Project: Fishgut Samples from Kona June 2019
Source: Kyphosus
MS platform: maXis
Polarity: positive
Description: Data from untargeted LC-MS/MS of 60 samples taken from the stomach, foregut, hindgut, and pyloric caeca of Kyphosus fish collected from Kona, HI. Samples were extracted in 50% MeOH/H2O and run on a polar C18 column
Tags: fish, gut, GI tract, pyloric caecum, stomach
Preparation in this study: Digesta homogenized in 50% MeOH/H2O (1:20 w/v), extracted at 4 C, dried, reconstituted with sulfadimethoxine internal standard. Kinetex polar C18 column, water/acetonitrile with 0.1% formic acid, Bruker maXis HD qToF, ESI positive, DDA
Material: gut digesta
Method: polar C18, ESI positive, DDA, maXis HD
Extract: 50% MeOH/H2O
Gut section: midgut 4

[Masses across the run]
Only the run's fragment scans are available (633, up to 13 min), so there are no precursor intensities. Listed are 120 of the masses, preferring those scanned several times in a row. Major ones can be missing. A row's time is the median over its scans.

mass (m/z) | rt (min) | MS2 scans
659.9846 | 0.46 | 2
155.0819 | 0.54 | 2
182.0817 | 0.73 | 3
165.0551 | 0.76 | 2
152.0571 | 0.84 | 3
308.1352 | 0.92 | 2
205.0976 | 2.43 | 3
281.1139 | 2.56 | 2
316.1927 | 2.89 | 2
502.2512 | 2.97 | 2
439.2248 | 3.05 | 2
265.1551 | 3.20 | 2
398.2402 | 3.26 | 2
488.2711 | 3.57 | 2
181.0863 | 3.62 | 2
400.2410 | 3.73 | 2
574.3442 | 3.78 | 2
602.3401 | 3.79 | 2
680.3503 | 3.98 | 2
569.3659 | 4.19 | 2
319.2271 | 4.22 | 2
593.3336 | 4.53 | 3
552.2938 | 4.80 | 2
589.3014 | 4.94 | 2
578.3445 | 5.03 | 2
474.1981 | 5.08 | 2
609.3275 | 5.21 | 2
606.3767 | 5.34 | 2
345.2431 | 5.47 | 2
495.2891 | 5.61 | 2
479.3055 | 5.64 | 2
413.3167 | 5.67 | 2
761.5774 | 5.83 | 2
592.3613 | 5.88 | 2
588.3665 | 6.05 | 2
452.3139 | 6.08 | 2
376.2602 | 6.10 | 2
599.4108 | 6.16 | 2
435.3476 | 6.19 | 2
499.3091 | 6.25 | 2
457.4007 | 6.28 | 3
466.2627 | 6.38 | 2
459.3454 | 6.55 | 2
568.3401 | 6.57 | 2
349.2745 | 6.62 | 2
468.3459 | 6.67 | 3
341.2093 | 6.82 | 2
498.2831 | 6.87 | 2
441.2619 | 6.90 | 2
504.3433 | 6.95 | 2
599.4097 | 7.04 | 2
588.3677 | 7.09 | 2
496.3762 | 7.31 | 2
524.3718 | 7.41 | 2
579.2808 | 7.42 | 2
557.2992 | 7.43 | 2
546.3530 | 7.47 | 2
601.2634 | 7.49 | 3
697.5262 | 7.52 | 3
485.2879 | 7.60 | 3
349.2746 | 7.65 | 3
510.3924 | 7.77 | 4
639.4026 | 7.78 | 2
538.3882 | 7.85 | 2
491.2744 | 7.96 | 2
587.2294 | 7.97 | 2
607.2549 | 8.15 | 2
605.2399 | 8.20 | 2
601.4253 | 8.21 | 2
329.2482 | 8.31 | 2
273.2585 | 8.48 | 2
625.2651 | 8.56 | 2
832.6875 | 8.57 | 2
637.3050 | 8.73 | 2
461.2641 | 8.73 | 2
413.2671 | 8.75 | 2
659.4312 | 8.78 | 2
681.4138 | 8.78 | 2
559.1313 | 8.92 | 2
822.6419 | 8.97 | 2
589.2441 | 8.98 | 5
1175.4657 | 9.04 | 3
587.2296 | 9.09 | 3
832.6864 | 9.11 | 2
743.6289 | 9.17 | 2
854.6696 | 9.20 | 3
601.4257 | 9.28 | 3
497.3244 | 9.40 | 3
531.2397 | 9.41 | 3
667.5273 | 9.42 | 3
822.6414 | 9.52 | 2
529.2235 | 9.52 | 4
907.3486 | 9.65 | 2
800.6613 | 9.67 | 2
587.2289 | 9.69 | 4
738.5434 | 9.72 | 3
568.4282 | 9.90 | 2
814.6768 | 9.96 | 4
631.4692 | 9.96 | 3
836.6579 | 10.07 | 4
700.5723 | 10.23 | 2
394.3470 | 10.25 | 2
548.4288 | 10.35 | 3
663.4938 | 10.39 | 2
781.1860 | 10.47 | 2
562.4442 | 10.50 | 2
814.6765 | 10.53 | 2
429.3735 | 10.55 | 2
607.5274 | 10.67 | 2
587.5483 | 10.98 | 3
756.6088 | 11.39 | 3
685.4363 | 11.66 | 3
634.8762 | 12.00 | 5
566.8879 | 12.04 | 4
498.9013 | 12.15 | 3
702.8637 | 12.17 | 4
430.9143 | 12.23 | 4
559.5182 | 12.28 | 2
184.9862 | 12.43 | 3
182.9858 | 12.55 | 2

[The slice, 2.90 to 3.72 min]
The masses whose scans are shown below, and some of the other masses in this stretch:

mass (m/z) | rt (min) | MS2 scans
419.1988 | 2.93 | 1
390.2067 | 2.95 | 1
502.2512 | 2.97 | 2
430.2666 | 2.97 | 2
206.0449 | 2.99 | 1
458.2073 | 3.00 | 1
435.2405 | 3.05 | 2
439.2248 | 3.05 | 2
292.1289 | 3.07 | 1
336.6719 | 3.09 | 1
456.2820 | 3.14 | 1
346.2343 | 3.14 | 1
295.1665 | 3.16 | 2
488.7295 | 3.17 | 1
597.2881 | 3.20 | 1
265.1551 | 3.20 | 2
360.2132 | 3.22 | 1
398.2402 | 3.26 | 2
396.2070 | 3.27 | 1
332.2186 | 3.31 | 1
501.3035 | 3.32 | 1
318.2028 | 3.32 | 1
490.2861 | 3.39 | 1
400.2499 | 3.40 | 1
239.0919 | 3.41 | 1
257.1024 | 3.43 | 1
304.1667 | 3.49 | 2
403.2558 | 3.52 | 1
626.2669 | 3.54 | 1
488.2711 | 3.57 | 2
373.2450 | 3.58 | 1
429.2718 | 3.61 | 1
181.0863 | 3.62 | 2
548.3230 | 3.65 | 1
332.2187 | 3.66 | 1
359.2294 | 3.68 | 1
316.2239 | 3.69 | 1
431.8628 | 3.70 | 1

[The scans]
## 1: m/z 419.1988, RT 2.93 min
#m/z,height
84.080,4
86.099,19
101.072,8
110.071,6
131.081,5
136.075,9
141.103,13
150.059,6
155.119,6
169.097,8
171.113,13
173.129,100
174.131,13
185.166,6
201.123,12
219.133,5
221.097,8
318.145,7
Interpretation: By mass alone: 173.129 C8H17N2O2+, 155.119 C8H15N2O+, 141.103 C7H13N2O+, 110.071 C5H8N3+.

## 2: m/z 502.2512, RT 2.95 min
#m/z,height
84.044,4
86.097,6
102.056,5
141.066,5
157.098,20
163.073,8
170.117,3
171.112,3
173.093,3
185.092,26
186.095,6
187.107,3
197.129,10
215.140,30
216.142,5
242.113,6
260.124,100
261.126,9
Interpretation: Ion formula C21H36N5O9+; adduct and structure open. Likely class: Polypeptides.
Peak assignments:
- 86.097: C5H12N+
- 102.056: C4H8NO2+
- 141.066: C6H9N2O2+
- 157.098: C7H13N2O2+
- 163.073: C5H11N2O4+
- 185.092: C8H13N2O3+
- 197.129: C10H17N2O2+
- 215.140: C10H19N2O3+
- 260.124: C10H18N3O5+

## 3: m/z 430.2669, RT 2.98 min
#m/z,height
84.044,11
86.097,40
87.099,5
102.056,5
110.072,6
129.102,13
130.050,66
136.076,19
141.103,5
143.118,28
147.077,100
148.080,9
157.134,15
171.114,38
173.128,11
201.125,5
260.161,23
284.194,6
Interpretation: Ion C19H36N5O6+, likely [M+H]+ of C19H35N5O6; structure open.
Peak assignments:
- 84.044: C4H6NO+
- 86.097: C5H12N+
- 102.056: C4H8NO2+
- 110.072: C5H8N3+
- 129.102: C6H13N2O+
- 130.050: C5H8NO3+
- 136.076: C8H10NO+
- 141.103: C7H13N2O+
- 143.118: C7H15N2O+
- 147.077: C5H11N2O3+
- 157.134: C8H17N2O+
- 171.114: C8H15N2O2+
- 173.128: C8H17N2O2+
- 201.125: C9H17N2O3+
- 260.161: C11H22N3O4+
- 284.194: C9H26N5O5+

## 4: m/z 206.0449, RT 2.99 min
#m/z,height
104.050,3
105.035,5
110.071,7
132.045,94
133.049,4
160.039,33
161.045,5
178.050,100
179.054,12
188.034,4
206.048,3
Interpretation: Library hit: xanthurenic acid; C10H7NO4; [M+H]+; c1cc(O)c2nc(C(=O)O)cc(O)c2c1. Compound class: Organoheterocyclic compounds / Quinolines and derivatives.
Peak assignments:
- 104.050: C7H6N+
- 132.045: C8H6NO+ loss of C2H2O3
- 160.039: C9H6NO2+ loss of CH2O2
- 178.050: C9H8NO3+ loss of CO
- 206.048: precursor

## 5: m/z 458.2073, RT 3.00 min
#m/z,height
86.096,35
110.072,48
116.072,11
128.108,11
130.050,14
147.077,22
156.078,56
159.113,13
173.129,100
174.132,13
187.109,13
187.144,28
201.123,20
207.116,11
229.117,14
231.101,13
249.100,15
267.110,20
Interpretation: By mass alone: 173.129 C8H17N2O2+, 159.113 C7H15N2O2+, 147.077 C5H11N2O3+, 130.050 C5H8NO3+, 128.108 C7H14NO+, 110.072 C5H8N3+, 86.096 C5H12N+. Possible markers: 110.072 (histidine immonium), 86.096 (leucine or isoleucine immonium).

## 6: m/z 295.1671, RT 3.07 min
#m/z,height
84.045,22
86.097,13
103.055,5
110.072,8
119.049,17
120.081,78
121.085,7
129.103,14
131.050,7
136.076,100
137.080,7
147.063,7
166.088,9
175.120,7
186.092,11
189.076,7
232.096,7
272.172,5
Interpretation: Tentative: H-Tyr-Leu-OH (C15H22N2O4, [M+H]+), CC(C)CC(NC(=O)C(N)Cc1ccc(O)cc1)C(=O)O, or a close isomer. (Organic acids and derivatives > Carboxylic acids and derivatives).
Peak assignments:
- 84.045: C4H6NO+
- 86.097: C5H12N+
- 119.049: C8H7O+
- 120.081: C8H10N+
- 129.103: C6H13N2O+
- 136.076: C8H10NO+

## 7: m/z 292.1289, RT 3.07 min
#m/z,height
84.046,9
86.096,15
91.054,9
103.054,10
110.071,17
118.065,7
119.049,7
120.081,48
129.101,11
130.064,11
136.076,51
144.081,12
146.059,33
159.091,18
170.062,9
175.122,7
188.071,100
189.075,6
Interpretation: Ion formula C14H18N3O4+; adduct and structure open. Likely class: Carboxylic acids and derivatives.
Peak assignments:
- 84.046: C4H6NO+
- 86.096: C5H12N+
- 91.054: C7H7+
- 103.054: C8H7+
- 110.071: C5H8N3+
- 118.065: C8H8N+
- 119.049: C8H7O+
- 120.081: C8H10N+
- 136.076: C8H10NO+
- 144.081: C10H10N+
- 159.091: C10H11N2+
- 188.071: C11H10NO2+

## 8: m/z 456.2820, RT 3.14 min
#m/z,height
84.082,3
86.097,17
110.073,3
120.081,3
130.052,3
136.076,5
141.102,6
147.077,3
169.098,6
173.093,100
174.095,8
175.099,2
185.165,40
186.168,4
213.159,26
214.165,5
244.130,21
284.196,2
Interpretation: Ion formula C21H38N5O6+; adduct and structure open. Likely class: Polypeptides.
Peak assignments:
- 86.097: C5H12N+
- 136.076: C8H10NO+
- 141.102: C7H13N2O+
- 169.098: C8H13N2O2+
- 173.093: C7H13N2O3+
- 185.165: C10H21N2O+
- 244.130: C10H18N3O4+

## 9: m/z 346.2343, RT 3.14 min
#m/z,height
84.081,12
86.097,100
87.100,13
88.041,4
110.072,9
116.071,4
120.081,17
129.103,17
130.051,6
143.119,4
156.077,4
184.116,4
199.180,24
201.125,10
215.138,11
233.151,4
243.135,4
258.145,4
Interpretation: Ion C16H32N3O5+, likely [M+H]+ of C16H31N3O5; structure open. Likely class: Polypeptides.
Peak assignments:
- 84.081: C5H10N+
- 86.097: C5H12N+
- 110.072: C5H8N3+
- 116.071: C5H10NO2+
- 120.081: C8H10N+
- 129.103: C6H13N2O+
- 156.077: C6H10N3O2+
- 199.180: C11H23N2O+
- 233.151: C10H21N2O4+

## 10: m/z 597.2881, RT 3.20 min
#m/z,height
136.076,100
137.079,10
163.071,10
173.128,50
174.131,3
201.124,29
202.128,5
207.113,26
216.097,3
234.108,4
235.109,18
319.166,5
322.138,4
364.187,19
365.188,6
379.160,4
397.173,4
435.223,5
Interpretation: Ion C26H41N6O10+, likely [M+H]+ of C26H40N6O10; structure open. Likely class: Polypeptides.
Peak assignments:
- 136.076: C8H10NO+
- 173.128: C8H17N2O2+
- 201.124: C9H17N2O3+
- 207.113: C11H15N2O2+
- 234.108: C8H16N3O5+
- 235.109: C12H15N2O3+
- 364.187: C18H26N3O5+
- 397.173: C17H25N4O7+

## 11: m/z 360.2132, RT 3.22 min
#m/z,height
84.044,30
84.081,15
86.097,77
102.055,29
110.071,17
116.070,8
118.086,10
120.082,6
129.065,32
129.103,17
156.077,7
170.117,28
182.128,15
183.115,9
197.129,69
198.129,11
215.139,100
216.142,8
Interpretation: Ion C16H30N3O6+, likely [M+H]+ of C16H29N3O6; structure open.
Peak assignments:
- 84.044: C4H6NO+
- 84.081: C5H10N+
- 86.097: C5H12N+
- 102.055: C4H8NO2+
- 110.071: C5H8N3+
- 116.070: C5H10NO2+
- 118.086: C5H12NO2+
- 129.065: C5H9N2O2+
- 129.103: C6H13N2O+
- 156.077: C6H10N3O2+
- 170.117: C9H16NO2+
- 197.129: C10H17N2O2+
- 198.129: C14H16N+
- 215.139: C10H19N2O3+
Candidates for C16H29N3O6 [M+H]+, with the chance of each:
- Glu-Ile-Val, CCC(C)C(NC(=O)C(N)CCC(=O)O)C(=O)NC(C(=O)O)C(C)C 12%
- Glu-Leu-Val, CC(C)CC(NC(=O)C(N)CCC(=O)O)C(=O)NC(C(=O)O)C(C)C 8%
- none of these 80%

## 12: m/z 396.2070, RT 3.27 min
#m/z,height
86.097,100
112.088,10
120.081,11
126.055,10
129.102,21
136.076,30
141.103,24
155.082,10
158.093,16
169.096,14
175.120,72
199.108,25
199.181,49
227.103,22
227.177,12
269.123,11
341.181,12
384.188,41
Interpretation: By mass alone: 155.082 C7H11N2O2+, 141.103 C7H13N2O+, 120.081 C8H10N+, 86.097 C5H12N+. Possible markers: 86.097 (leucine or isoleucine immonium).

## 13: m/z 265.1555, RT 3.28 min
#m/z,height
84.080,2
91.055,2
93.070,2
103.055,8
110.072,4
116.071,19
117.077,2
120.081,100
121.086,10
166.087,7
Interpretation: Ion C14H21N2O3+, likely [M+H]+ of C14H20N2O3; structure open. Likely class: Carboxylic acids and derivatives.
Peak assignments:
- 103.055: C8H7+
- 116.071: C5H10NO2+
- 120.081: C8H10N+
- 166.087: C9H12NO2+ loss of C5H9NO

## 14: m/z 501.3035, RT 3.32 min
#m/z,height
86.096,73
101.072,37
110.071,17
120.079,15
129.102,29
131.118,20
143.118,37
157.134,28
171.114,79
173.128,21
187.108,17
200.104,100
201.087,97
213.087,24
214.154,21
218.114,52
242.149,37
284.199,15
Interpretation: Best ion formula, uncertain: C22H41N6O7+.
Peak assignments:
- 86.096: C5H12N+
- 101.072: C4H9N2O+
- 110.071: C5H8N3+
- 129.102: C6H13N2O+
- 131.118: C6H15N2O+
- 143.118: C7H15N2O+
- 157.134: C8H17N2O+
- 171.114: C8H15N2O2+
- 173.128: C8H17N2O2+
- 187.108: C8H15N2O3+
- 200.104: C8H14N3O3+
- 201.087: C8H13N2O4+
- 213.087: C7H11N5O3+•
- 218.114: C8H16N3O4+
- 242.149: C9H18N6O2+•

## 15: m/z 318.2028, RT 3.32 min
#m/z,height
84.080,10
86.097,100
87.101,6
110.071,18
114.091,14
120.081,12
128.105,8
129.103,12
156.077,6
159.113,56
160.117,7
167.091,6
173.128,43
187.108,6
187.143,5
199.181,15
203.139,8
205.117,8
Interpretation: Ion C14H28N3O5+, likely [M+H]+ of C14H27N3O5; structure open. This scan alone may not settle the call.
Peak assignments:
- 84.080: C5H10N+
- 86.097: C5H12N+
- 110.071: C5H8N3+
- 114.091: C6H12NO+
- 120.081: C8H10N+
- 129.103: C6H13N2O+
- 156.077: C6H10N3O2+
- 159.113: C7H15N2O2+
- 173.128: C8H17N2O2+
- 187.108: C8H15N2O3+
- 199.181: C11H23N2O+
- 203.139: C9H19N2O3+
Candidates for C14H27N3O5 [M+H]+, with the chance of each:
- Ser-Ile-Val, CCC(C)C(NC(=O)C(N)CO)C(=O)NC(C(=O)O)C(C)C 6%
- Ser-Leu-Val, CC(C)CC(NC(=O)C(N)CO)C(=O)NC(C(=O)O)C(C)C 5%
- Leu-Ser-Val, CC(C)CC(N)C(=O)NC(CO)C(=O)NC(C(=O)O)C(C)C 3%
- none of these 86%

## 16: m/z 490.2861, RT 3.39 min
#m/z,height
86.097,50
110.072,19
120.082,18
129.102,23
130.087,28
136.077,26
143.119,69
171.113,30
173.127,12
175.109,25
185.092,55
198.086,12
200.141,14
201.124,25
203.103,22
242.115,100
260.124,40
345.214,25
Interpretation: Ion C21H40N5O8+, likely [M+H]+ of C21H39N5O8; structure open. Likely class: Polypeptides.
Peak assignments:
- 86.097: C5H12N+
- 110.072: C5H8N3+
- 120.082: C8H10N+
- 129.102: C6H13N2O+
- 130.087: C6H12NO2+
- 136.077: C8H10NO+
- 143.119: C7H15N2O+
- 171.113: C8H15N2O2+
- 175.109: C7H15N2O3+
- 185.092: C8H13N2O3+
- 200.141: C9H18N3O2+
- 201.124: C9H17N2O3+
- 203.103: C8H15N2O4+
- 242.115: C10H16N3O4+
- 260.124: C10H18N3O5+
- 345.214: C15H29N4O5+

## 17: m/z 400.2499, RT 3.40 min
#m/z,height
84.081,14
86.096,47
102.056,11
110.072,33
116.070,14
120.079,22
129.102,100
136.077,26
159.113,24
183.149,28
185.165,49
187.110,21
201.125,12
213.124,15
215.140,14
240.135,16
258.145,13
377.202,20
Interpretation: By mass alone: 159.113 C7H15N2O2+, 116.070 C5H10NO2+, 110.072 C5H8N3+, 86.096 C5H12N+, 84.081 C5H10N+. Possible markers: 110.072 (histidine immonium), 86.096 (leucine or isoleucine immonium).

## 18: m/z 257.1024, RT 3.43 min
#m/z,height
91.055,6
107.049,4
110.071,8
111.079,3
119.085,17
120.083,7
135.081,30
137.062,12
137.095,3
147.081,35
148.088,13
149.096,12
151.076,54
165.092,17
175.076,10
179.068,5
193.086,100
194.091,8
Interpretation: Ion C12H17O6+, likely [M+H]+ of C12H16O6; structure open.
Peak assignments:
- 91.055: C7H7+
- 119.085: C9H11+
- 135.081: C9H11O+
- 147.081: C10H11O+
- 148.088: C10H12O+•
- 149.096: C10H13O+
- 151.076: C9H11O2+
- 165.092: C10H13O2+ loss of C2H4O4
- 175.076: C11H11O2+
- 193.086: C11H13O3+ loss of CH2O2 + H2O
Candidates for C12H16O6 [M+H]+, with the chance of each:
- Paralactonic acid D, CC1C=C(CCC(=O)O)C(=O)OC1CCC(=O)O 7%
- CC1(C)CC(=O)C(C(CC(=O)O)C(=O)O)=C(O)C1 4%
- none of these 89%

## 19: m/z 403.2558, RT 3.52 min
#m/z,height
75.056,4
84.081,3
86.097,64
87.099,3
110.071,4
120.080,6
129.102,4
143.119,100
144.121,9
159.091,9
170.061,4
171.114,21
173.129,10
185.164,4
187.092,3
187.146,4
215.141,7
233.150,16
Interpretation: Ion C18H35N4O6+, likely [M+H]+ of C18H34N4O6; structure open.
Peak assignments:
- 75.056: C2H7N2O+
- 86.097: C5H12N+
- 110.071: C5H8N3+
- 120.080: C8H10N+
- 143.119: C7H15N2O+
- 159.091: C10H11N2+
- 171.114: C8H15N2O2+
- 173.129: C8H17N2O2+
- 233.150: C10H21N2O4+

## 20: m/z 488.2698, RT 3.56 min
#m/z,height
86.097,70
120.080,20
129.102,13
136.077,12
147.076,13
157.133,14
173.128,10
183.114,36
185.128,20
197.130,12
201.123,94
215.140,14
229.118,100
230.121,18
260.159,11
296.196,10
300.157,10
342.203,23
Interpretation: Best ion formula, uncertain: C21H38N5O8+.
Peak assignments:
- 86.097: C5H12N+
- 120.080: C8H10N+
- 129.102: C6H13N2O+
- 136.077: C8H10NO+
- 147.076: C5H11N2O3+
- 173.128: C8H17N2O2+
- 183.114: C9H15N2O2+
- 185.128: C9H17N2O2+
- 197.130: C10H17N2O2+
- 201.123: C9H17N2O3+
- 215.140: C10H19N2O3+
- 229.118: C10H17N2O4+
- 300.157: C13H22N3O5+
- 342.203: C16H28N3O5+

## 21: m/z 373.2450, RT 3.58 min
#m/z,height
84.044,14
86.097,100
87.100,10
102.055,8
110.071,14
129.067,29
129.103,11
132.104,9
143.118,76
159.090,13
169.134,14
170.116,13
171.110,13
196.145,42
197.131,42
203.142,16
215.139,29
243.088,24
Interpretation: Ion C17H33N4O5+, likely [M+H]+ of C17H32N4O5; structure open.
Peak assignments:
- 84.044: C4H6NO+
- 86.097: C5H12N+
- 102.055: C4H8NO2+
- 110.071: C5H8N3+
- 129.067: C5H9N2O2+
- 129.103: C6H13N2O+
- 143.118: C7H15N2O+
- 169.134: C9H17N2O+
- 196.145: C10H18N3O+
- 203.142: C12H17N3+•
- 215.139: C10H19N2O3+

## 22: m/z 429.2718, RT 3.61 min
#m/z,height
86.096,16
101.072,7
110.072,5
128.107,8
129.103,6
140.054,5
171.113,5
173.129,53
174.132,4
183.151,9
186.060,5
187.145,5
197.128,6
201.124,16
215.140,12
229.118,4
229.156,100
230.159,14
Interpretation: Ion C20H37N4O6+, likely [M+H]+ of C20H36N4O6; structure open.
Peak assignments:
- 86.096: C5H12N+
- 101.072: C4H9N2O+
- 110.072: C5H8N3+
- 128.107: C7H14NO+
- 129.103: C6H13N2O+
- 171.113: C8H15N2O2+
- 173.129: C8H17N2O2+
- 187.145: C9H19N2O2+
- 197.128: C10H17N2O2+
- 201.124: C9H17N2O3+
- 215.140: C10H19N2O3+
- 229.118: C10H17N2O4+
- 229.156: C11H21N2O3+
Candidates for C20H36N4O6 [M+H]+, with the chance of each:
- CCC(C)C(NC(=O)C1CCCN1C(=O)C(NC(=O)C(N)C(C)O)C(C)C)C(=O)O (in silico) 7%
- CC(C)CC(NC(=O)C1CCCN1C(=O)C(NC(=O)C(N)C(C)O)C(C)C)C(=O)O (in silico) 6%
- none of these 87%

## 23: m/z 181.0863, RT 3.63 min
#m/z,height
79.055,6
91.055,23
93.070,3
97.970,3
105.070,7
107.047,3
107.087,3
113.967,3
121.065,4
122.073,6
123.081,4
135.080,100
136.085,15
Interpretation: Ion C10H13O3+, likely [M+H]+ of C10H12O3; structure open.
Peak assignments:
- 79.055: C6H7+
- 91.055: C7H7+ loss of C3H6O3
- 105.070: C8H9+ loss of C2H4O3
- 123.081: C8H11O+ loss of C2H2O2
- 135.080: C9H11O+ loss of CH2O2

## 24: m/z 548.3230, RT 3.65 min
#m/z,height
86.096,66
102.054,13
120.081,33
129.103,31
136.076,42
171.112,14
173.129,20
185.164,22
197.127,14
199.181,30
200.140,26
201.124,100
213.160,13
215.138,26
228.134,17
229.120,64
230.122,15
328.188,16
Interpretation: By mass alone: 129.103 C6H13N2O+, 120.081 C8H10N+, 86.096 C5H12N+. Possible markers: 120.081 (phenylalanine immonium), 86.096 (leucine or isoleucine immonium).

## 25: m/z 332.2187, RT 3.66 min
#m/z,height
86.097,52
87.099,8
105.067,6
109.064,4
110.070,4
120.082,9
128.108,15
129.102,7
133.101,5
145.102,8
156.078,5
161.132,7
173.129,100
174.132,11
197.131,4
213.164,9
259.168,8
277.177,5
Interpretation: Ion C15H30N3O5+, likely [M+H]+ of C15H29N3O5; structure open. Likely class: Carboxylic acids and derivatives.
Peak assignments:
- 86.097: C5H12N+
- 105.067: C3H9N2O2+
- 128.108: C7H14NO+
- 129.102: C6H13N2O+
- 133.101: C10H13+
- 145.102: C11H13+
- 156.078: C6H10N3O2+
- 173.129: C8H17N2O2+
- 277.177: C12H25N2O5+ loss of C3H5N
Candidates for C15H29N3O5 [M+H]+, with the chance of each:
- Ser-Leu-Leu, CC(C)CC(NC(=O)C(CC(C)C)NC(=O)C(N)CO)C(=O)O 8%
- Ser-Leu-Ile, CCC(C)C(NC(=O)C(CC(C)C)NC(=O)C(N)CO)C(=O)O 5%
- Ser-Ile-Ile, CCC(C)C(NC(=O)C(NC(=O)C(N)CO)C(C)CC)C(=O)O 5%
- Ser-Ile-Leu, CCC(C)C(NC(=O)C(N)CO)C(=O)NC(CC(C)C)C(=O)O 4%
- none of these 78%

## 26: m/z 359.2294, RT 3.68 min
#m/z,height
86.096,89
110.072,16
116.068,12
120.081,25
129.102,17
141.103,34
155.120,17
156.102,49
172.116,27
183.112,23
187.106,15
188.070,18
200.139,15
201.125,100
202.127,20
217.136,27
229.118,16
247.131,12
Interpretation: Tentatively Asn-Ile-Leu, CCC(C)C(NC(=O)C(N)CC(N)=O)C(=O)NC(CC(C)C)C(=O)O or a related isomer (C16H30N4O5, [M+H]+). Likely class: Polypeptides.
Peak assignments:
- 86.096: C5H12N+
- 110.072: C5H8N3+
- 120.081: C8H10N+
- 129.102: C6H13N2O+
- 141.103: C7H13N2O+
- 156.102: C8H14NO2+
- 183.112: C9H15N2O2+
- 200.139: C9H18N3O2+
- 201.125: C9H17N2O3+
- 247.131: C10H19N2O5+

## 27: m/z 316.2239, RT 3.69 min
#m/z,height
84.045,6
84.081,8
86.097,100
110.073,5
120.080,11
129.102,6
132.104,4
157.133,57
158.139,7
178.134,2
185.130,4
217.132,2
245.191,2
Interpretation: Ion C15H30N3O4+, likely [M+H]+ of C15H29N3O4; structure open.
Peak assignments:
- 84.045: C4H6NO+
- 84.081: C5H10N+
- 86.097: C5H12N+
- 120.080: C8H10N+
- 129.102: C6H13N2O+
- 157.133: C8H17N2O+
Candidates for C15H29N3O4 [M+H]+, with the chance of each:
- Ala-Ile-Ile, CCC(C)C(NC(=O)C(NC(=O)C(C)N)C(C)CC)C(=O)O 8%
- Ala-Ile-Leu, CCC(C)C(NC(=O)C(C)N)C(=O)NC(CC(C)C)C(=O)O 6%
- Ala-Leu-Ile, CCC(C)C(NC(=O)C(CC(C)C)NC(=O)C(C)N)C(=O)O 5%
- Ala-Leu-Leu, CC(C)CC(NC(=O)C(CC(C)C)NC(=O)C(C)N)C(=O)O 3%
- none of these 78%

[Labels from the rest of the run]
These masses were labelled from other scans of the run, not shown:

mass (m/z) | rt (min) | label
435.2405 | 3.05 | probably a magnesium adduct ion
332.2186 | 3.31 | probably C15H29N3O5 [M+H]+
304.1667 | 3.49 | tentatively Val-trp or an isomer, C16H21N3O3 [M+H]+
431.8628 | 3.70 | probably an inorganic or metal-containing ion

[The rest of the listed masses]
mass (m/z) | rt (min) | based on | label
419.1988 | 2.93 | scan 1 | unlabelled
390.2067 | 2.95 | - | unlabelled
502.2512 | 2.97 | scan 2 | C21H36N5O9+
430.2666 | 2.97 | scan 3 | probably C19H35N5O6 [M+H]+
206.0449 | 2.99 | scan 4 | putatively xanthurenic acid, C10H7NO4 [M+H]+
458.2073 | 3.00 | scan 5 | unlabelled
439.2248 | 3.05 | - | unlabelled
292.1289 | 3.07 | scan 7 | C14H18N3O4+
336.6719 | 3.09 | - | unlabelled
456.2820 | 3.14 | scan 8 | C21H38N5O6+
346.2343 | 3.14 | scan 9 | probably C16H31N3O5 [M+H]+
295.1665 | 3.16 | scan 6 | tentatively H-Tyr-Leu-OH or an isomer, C15H22N2O4 [M+H]+
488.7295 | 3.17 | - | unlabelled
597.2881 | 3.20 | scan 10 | probably C26H40N6O10 [M+H]+
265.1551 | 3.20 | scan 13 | probably C14H20N2O3 [M+H]+
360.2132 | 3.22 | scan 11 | probably C16H29N3O6 [M+H]+
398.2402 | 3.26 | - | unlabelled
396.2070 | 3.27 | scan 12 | unlabelled
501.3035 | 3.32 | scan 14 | tentatively C22H41N6O7+
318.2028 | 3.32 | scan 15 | probably C14H27N3O5 [M+H]+
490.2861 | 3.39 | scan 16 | probably C21H39N5O8 [M+H]+
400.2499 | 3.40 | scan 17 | unlabelled
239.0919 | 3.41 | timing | probably [M+H-H2O]+ of the molecule that gives 257.1024 (C12H16O6)
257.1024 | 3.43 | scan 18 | probably C12H16O6 [M+H]+
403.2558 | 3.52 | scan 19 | probably C18H34N4O6 [M+H]+
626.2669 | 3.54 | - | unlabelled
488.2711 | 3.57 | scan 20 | tentatively C21H38N5O8+
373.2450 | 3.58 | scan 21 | probably C17H32N4O5 [M+H]+
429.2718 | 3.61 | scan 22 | probably C20H36N4O6 [M+H]+
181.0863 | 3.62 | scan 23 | probably C10H12O3 [M+H]+
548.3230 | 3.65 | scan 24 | unlabelled
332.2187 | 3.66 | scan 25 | probably C15H29N3O5 [M+H]+
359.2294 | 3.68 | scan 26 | tentatively Asn-Ile-Leu or an isomer, C16H30N4O5 [M+H]+
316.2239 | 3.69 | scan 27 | probably C15H29N3O4 [M+H]+

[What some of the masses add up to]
- At 3.43 min, 2 masses probably come from one molecule, C12H16O6: 257.1024 [M+H]+ and 239.0919 [M+H-H2O]+.